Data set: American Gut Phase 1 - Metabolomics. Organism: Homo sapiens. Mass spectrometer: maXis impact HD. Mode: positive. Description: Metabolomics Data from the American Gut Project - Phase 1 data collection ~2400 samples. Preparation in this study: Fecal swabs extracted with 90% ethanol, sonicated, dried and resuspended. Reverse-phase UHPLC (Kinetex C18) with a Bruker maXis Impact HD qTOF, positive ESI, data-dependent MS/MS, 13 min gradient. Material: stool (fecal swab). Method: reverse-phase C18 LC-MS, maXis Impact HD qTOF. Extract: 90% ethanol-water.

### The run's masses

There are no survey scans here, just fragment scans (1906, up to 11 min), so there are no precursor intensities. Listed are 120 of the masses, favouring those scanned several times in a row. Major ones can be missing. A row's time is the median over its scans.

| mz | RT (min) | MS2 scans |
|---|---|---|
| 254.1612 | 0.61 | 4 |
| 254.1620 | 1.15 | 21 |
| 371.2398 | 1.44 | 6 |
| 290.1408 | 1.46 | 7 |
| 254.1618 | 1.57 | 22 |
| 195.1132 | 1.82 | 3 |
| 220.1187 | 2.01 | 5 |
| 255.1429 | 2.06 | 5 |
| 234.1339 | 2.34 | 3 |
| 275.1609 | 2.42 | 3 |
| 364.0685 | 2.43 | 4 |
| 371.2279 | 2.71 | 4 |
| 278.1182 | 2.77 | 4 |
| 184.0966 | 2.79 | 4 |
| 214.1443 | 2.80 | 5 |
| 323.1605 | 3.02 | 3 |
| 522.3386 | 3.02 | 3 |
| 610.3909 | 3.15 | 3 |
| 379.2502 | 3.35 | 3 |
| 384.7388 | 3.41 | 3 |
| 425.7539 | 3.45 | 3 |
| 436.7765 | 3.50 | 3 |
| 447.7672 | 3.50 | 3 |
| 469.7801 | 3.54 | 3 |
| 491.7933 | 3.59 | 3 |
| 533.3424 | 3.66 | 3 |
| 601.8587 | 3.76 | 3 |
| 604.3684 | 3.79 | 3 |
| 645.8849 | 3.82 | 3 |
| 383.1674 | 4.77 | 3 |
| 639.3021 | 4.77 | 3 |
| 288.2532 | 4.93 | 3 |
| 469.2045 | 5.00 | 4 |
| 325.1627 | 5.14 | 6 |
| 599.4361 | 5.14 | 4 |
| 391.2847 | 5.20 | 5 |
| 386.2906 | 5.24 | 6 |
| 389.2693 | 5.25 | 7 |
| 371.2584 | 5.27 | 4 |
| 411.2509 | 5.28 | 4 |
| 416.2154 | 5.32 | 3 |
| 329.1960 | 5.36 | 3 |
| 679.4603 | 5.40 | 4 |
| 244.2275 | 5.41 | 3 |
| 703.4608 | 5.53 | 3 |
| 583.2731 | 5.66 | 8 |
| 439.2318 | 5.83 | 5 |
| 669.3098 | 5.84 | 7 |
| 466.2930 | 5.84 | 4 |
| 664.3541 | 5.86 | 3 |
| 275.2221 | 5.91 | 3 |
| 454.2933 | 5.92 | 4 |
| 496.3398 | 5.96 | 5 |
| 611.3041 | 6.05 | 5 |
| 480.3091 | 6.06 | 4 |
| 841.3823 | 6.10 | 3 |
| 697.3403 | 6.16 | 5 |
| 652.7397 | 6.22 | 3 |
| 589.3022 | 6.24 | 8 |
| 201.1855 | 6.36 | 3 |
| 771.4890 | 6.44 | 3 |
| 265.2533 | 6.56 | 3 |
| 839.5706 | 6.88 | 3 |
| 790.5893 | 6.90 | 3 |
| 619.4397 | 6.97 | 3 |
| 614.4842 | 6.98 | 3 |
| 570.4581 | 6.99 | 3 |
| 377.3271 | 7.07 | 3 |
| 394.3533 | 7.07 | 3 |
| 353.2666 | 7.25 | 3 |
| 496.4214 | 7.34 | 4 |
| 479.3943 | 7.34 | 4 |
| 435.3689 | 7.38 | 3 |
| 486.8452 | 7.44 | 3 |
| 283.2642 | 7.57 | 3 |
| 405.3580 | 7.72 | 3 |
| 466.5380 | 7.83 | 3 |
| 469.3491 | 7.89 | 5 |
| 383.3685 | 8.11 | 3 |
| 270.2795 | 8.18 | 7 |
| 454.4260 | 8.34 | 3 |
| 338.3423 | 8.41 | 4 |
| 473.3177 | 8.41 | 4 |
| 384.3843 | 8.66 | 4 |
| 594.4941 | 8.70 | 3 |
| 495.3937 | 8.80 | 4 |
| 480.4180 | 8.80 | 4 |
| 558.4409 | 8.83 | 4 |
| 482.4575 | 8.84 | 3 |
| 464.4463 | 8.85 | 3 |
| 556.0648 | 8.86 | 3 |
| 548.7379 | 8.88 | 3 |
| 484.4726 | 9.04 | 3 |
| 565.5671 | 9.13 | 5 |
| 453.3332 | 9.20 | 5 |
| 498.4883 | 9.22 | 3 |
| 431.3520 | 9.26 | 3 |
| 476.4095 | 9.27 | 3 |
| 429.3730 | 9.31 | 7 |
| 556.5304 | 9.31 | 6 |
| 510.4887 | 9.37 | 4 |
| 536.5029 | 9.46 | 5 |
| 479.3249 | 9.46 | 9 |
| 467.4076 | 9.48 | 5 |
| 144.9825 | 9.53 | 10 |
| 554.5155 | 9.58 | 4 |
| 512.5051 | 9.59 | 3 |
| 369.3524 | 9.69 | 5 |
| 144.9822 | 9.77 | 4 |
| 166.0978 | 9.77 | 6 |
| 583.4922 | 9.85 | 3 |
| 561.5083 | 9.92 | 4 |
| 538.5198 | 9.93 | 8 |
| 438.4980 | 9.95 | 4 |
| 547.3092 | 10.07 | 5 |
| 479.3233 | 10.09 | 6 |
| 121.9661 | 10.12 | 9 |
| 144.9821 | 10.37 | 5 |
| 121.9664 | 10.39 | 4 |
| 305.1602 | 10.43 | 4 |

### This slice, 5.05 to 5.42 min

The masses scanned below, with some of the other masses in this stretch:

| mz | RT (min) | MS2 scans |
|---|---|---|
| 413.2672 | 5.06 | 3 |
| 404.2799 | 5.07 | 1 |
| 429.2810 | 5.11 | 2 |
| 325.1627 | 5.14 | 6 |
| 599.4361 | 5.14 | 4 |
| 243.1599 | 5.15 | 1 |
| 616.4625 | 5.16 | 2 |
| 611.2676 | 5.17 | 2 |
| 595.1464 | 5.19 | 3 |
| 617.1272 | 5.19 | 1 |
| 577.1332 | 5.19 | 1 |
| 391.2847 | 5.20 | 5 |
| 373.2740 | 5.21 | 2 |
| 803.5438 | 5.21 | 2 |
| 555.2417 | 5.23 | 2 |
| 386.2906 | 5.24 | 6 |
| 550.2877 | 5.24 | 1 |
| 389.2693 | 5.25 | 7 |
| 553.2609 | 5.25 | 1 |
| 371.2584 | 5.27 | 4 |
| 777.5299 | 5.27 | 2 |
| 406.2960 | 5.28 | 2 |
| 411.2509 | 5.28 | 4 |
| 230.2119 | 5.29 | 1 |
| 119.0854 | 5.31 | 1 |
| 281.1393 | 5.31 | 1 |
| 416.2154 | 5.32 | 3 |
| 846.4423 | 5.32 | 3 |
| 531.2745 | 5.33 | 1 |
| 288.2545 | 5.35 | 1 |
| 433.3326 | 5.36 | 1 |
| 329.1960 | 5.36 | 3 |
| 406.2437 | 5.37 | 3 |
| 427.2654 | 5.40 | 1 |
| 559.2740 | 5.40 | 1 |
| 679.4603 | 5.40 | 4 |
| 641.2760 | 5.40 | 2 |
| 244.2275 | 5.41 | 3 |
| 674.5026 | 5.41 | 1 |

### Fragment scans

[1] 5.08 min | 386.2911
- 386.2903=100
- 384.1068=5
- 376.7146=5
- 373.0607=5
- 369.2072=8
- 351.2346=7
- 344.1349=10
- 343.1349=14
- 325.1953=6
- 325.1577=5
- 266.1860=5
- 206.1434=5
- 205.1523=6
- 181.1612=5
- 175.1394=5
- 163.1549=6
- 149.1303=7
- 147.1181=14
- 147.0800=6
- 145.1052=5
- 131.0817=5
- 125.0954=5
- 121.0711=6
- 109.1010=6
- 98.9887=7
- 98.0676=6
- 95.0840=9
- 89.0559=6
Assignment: Tentative composition C21H40NO5+. This scan alone may not settle the call.

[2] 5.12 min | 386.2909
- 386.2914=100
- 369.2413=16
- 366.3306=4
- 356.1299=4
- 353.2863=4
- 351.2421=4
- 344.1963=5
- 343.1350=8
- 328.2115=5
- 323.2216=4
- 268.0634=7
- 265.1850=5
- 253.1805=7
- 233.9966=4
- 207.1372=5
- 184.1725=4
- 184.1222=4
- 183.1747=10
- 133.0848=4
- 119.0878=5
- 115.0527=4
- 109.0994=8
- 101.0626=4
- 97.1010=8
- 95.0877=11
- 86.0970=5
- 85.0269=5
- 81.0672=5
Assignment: Tentative composition C21H40NO5+.

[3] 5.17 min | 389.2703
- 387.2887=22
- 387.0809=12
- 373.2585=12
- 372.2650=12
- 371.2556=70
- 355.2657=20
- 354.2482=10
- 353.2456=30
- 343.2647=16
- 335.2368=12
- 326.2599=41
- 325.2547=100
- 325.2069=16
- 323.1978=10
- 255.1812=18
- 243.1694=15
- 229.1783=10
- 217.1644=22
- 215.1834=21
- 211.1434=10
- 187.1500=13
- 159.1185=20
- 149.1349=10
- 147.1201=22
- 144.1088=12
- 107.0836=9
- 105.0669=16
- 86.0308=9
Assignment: Tentative composition C24H37O4+.

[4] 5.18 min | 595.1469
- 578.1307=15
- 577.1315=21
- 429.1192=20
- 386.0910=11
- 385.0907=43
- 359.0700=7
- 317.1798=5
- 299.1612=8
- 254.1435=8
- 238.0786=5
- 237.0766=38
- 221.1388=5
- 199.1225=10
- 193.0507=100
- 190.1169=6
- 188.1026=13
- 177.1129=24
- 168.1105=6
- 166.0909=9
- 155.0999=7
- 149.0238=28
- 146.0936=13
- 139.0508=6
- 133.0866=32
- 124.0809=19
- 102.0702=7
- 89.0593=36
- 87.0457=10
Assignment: Ion formula C30H27O13+; adduct and structure open. (p = 0.97). Likely class: Carboxylic acids and derivatives.
Assigned peaks:
- 577.1315 C30H25O12+ loss of H2O
- 429.1192 C22H21O9+
- 386.0910 C27H14O3+•
- 385.0907 C20H17O8+
- 237.0766 C12H13O5+
- 149.0238 C8H5O3+
- 89.0593 C4H9O2+

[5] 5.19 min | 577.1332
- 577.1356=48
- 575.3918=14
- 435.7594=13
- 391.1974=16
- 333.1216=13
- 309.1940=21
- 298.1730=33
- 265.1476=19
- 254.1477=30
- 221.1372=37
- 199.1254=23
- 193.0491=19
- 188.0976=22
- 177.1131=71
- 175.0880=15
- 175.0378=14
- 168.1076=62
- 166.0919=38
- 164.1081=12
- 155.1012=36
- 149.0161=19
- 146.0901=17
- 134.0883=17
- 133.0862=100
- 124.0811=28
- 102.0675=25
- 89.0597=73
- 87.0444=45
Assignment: Ion formula C30H25O12+; adduct and structure open. Another ion of the same compound would help confirm this. Some main peaks are unassigned, so the spectrum may be mixed.

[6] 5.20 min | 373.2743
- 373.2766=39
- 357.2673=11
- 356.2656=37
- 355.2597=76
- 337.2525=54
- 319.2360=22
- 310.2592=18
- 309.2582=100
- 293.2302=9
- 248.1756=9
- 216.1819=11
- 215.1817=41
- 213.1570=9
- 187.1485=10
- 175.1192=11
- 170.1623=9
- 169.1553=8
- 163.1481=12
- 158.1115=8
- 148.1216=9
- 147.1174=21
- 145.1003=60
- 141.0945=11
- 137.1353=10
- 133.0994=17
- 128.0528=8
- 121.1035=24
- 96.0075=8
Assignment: Ion formula C24H37O3+; adduct and structure open.

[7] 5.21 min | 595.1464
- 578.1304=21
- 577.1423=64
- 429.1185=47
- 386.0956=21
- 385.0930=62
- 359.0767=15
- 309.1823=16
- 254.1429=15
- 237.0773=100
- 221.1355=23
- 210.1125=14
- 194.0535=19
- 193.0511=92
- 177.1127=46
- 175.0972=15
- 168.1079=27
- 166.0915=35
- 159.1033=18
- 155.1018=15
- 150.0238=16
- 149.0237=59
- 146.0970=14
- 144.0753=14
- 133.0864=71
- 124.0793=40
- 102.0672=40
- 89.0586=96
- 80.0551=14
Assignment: Ion formula C30H27O13+; adduct and structure open. This scan alone may not settle the call.

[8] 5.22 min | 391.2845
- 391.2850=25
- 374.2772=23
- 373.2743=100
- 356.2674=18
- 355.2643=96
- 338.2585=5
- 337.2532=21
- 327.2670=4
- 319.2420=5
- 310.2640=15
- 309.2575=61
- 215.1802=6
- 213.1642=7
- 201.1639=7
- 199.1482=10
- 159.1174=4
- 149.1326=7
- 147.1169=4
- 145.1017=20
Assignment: [M+H]+, C24H38O4, CC(CCC(=O)O)C1CCC2C3CCC4CC(O)CCC4(C)C3CC(=O)C12C, 12-Ketolithocholic acid [level 2].
Assigned peaks:
- 391.2850 C24H39O4+ (precursor)
- 373.2743 C24H37O3+ loss of H2O
- 355.2643 C24H35O2+ loss of 2 H2O
- 337.2532 C24H33O+ loss of 3 H2O
- 327.2670 C23H35O+ loss of CH2O2 + H2O
- 319.2420 C24H31+
- 310.2640 C23H34+•
- 309.2575 C23H33+
- 215.1802 C16H23+
- 213.1642 C16H21+
- 201.1639 C15H21+
- 199.1482 C15H19+
- 149.1326 C11H17+
- 145.1017 C11H13+

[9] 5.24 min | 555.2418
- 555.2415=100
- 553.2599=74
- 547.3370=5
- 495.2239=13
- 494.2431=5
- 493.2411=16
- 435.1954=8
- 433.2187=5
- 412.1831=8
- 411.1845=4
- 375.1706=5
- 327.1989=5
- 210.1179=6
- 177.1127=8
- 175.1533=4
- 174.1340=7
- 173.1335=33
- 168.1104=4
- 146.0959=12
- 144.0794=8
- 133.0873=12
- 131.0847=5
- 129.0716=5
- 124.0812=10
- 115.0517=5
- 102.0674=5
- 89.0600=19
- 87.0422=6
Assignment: Tentative composition C25H40NaO12+. This scan alone may not settle the call.

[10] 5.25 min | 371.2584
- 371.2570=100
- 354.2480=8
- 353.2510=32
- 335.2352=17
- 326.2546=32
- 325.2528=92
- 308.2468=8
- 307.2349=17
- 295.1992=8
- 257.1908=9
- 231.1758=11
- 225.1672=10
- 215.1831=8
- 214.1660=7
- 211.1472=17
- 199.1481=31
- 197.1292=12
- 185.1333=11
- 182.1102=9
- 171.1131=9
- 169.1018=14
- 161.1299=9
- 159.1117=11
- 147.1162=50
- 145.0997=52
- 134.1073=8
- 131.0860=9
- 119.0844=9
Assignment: Ion formula C24H35O3+; adduct and structure open. This scan alone may not settle the call. (p = 0.96).
Assigned peaks:
- 371.2570 C24H35O3+ (precursor)
- 335.2352 C24H31O+ loss of 2 H2O
- 325.2528 C23H33O+ loss of CH2O2
- 257.1908 C18H25O+
- 211.1472 C16H19+
- 199.1481 C15H19+
- 185.1333 C14H17+
- 169.1018 C13H13+
- 147.1162 C11H15+
- 131.0860 C10H11+
- 119.0844 C9H11+

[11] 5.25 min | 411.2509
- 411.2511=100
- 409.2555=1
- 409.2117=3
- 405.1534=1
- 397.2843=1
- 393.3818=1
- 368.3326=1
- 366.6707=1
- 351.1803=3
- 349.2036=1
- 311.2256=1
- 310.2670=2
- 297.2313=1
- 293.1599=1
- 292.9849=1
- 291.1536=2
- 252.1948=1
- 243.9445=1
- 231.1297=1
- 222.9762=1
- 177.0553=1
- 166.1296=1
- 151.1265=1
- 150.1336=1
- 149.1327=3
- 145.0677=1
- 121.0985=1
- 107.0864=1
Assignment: Tentative composition C24H36NaO4+. This scan alone may not settle the call.

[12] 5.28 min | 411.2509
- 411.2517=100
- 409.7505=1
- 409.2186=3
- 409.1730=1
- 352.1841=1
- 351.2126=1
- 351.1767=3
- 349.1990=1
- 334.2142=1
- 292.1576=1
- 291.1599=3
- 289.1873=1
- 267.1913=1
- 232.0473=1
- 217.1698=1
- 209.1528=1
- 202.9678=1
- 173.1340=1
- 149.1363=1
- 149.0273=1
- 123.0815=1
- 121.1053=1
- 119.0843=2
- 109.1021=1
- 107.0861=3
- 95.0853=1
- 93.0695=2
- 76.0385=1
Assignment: Tentative composition C24H36NaO4+.

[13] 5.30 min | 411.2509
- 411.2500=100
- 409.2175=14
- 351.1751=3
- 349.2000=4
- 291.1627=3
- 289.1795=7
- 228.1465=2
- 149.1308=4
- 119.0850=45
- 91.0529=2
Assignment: Tentative composition C24H36NaO4+. (p = 0.59).
Assigned peaks:
- 411.2500 C24H36NaO4+ (precursor)
- 289.1795 C18H25O3+
- 119.0850 C9H11+

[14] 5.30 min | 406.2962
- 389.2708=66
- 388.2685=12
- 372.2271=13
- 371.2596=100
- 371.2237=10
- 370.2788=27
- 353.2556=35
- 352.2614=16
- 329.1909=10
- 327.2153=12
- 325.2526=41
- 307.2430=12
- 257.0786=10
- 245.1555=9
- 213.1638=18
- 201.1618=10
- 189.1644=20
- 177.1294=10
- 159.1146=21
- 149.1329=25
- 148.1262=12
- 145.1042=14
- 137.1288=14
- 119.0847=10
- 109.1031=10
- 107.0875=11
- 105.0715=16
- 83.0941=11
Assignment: Tentative composition C24H40NO4+. (p = 0.86).
Assigned peaks:
- 371.2596 C24H35O3+ loss of H2O + NH3
- 353.2556 C20H35NO4+•
- 352.2614 C24H34NO+ loss of 3 H2O
- 325.2526 C23H33O+
- 307.2430 C23H31+
- 213.1638 C16H21+
- 189.1644 C14H21+
- 149.1329 C11H17+
- 119.0847 C9H11+

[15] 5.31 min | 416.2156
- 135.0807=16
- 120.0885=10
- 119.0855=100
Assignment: By mass alone: 135.0807 C9H11O+, 119.0855 C9H11+. No formula scored well. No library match.

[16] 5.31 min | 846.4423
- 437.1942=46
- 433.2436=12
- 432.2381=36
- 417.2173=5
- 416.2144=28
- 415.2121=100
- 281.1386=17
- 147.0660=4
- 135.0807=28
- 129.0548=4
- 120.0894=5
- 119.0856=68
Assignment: By mass alone: 135.0807 C9H11O+, 119.0856 C9H11+. No formula scored well. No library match.

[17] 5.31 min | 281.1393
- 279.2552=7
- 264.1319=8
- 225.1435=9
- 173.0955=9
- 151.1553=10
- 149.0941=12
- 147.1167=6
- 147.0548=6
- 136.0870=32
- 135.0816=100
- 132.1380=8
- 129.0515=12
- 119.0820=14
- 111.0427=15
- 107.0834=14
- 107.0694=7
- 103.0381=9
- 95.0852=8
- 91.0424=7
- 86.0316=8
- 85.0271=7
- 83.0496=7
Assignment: Tentative composition C15H21O5+. This scan alone may not settle the call.

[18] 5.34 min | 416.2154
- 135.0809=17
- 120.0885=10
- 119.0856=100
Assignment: By mass alone: 135.0809 C9H11O+, 119.0856 C9H11+. No formula scored well. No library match.

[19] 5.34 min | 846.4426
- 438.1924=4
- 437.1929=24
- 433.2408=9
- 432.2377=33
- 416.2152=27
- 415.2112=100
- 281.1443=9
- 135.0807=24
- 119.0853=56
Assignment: By mass alone: 135.0807 C9H11O+, 119.0853 C9H11+. No formula scored well. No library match.

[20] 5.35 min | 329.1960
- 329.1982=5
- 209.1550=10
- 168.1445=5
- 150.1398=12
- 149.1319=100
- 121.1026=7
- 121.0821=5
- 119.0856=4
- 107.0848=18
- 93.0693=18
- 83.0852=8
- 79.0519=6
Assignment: Likely formula C17H28O6 ([M+H]+, ion C17H29O6+). (p = 0.88). Likely class: Carboxylic acids and derivatives.
Assigned peaks:
- 329.1982 C17H29O6+ (precursor)
- 149.1319 C11H17+
- 119.0856 C9H11+
- 107.0848 C8H11+
- 93.0693 C7H9+
- 83.0852 C6H11+

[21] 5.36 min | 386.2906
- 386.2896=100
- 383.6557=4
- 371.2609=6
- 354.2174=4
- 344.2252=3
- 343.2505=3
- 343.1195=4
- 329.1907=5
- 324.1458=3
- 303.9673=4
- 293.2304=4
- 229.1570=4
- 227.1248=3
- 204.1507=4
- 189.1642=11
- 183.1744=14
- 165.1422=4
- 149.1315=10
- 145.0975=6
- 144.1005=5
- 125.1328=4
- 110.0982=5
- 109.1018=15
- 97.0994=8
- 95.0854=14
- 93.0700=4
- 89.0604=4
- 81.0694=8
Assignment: Tentative composition C21H40NO5+.

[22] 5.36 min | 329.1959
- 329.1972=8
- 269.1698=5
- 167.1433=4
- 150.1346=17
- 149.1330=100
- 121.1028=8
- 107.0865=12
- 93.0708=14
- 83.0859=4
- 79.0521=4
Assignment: Likely formula C17H28O6 ([M+H]+, ion C17H29O6+). This scan alone may not settle the call. (p = 0.78).
Assigned peaks:
- 329.1972 C17H29O6+ (precursor)
- 167.1433 C11H19O+
- 149.1330 C11H17+
- 83.0859 C6H11+

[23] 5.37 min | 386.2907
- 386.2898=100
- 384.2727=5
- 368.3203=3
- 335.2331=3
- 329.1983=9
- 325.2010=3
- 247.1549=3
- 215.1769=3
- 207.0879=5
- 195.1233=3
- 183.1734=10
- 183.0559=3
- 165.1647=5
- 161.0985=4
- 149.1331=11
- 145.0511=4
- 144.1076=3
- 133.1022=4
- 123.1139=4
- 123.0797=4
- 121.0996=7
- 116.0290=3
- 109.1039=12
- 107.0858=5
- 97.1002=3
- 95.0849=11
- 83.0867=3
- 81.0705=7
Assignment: Tentative composition C21H40NO5+.

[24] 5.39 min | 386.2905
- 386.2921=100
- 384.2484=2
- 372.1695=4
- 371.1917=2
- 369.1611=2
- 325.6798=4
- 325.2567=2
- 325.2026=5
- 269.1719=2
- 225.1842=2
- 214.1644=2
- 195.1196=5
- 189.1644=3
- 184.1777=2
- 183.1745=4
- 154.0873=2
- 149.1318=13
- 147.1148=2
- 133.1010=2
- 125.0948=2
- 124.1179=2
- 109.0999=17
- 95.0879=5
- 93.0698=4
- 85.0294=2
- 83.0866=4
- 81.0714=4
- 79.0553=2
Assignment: Tentative composition C21H40NO5+.

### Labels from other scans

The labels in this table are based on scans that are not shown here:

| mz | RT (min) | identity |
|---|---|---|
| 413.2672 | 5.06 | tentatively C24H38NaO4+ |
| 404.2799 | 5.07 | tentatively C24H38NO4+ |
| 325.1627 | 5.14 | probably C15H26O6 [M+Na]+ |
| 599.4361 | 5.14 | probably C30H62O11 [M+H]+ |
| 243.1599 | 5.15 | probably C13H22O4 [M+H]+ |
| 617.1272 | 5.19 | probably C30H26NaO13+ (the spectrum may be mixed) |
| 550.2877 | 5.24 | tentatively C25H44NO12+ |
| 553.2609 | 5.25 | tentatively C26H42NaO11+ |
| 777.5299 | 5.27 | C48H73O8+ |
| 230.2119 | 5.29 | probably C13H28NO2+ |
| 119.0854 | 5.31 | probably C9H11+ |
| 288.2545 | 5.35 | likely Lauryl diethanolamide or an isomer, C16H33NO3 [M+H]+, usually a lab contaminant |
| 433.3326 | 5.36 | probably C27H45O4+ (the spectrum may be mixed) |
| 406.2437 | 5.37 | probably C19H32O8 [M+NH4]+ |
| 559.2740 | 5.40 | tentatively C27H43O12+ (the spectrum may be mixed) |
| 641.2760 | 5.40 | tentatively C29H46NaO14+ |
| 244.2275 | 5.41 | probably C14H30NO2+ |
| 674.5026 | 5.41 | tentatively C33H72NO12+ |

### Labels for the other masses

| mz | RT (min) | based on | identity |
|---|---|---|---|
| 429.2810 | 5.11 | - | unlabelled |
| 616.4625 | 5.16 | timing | probably [M+NH4]+ of the molecule that gives 599.4361 (C30H62O11) |
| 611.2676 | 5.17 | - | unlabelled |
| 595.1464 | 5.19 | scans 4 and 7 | C30H27O13+ |
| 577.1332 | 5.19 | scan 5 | probably C30H25O12+ (the spectrum may be mixed) |
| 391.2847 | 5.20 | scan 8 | putatively 12-Ketolithocholic acid, C24H38O4 [M+H]+ |
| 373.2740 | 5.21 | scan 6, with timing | probably [M+H-H2O]+ of the molecule that gives 391.2847 (putatively 12-Ketolithocholic acid) |
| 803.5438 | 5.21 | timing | probably [2M+Na]+ of the molecule that gives 391.2847 (putatively 12-Ketolithocholic acid) |
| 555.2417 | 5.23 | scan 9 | tentatively C25H40NaO12+ |
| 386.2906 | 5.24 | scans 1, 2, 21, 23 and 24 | tentatively C21H40NO5+ |
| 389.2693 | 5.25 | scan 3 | tentatively C24H37O4+ |
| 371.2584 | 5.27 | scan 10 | probably C24H35O3+ |
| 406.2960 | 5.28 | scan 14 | tentatively C24H40NO4+ |
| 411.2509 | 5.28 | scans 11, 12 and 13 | tentatively C24H36NaO4+ |
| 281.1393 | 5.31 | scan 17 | tentatively C15H21O5+ |
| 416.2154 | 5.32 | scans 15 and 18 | unlabelled |
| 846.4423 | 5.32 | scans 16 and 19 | unlabelled |
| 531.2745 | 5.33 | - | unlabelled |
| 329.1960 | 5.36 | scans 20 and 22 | probably C17H28O6 [M+H]+ |
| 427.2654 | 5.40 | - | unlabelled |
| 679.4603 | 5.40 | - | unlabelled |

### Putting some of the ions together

- At 5.14 min, 2 masses probably come from one molecule, C30H62O11: 599.4361 [M+H]+ and 616.4625 [M+NH4]+.
- At 5.20 min, 3 masses probably come from one molecule, putatively 12-Ketolithocholic acid (C24H38O4): 391.2847 [M+H]+, 373.2740 [M+H-H2O]+ and 803.5438 [2M+Na]+.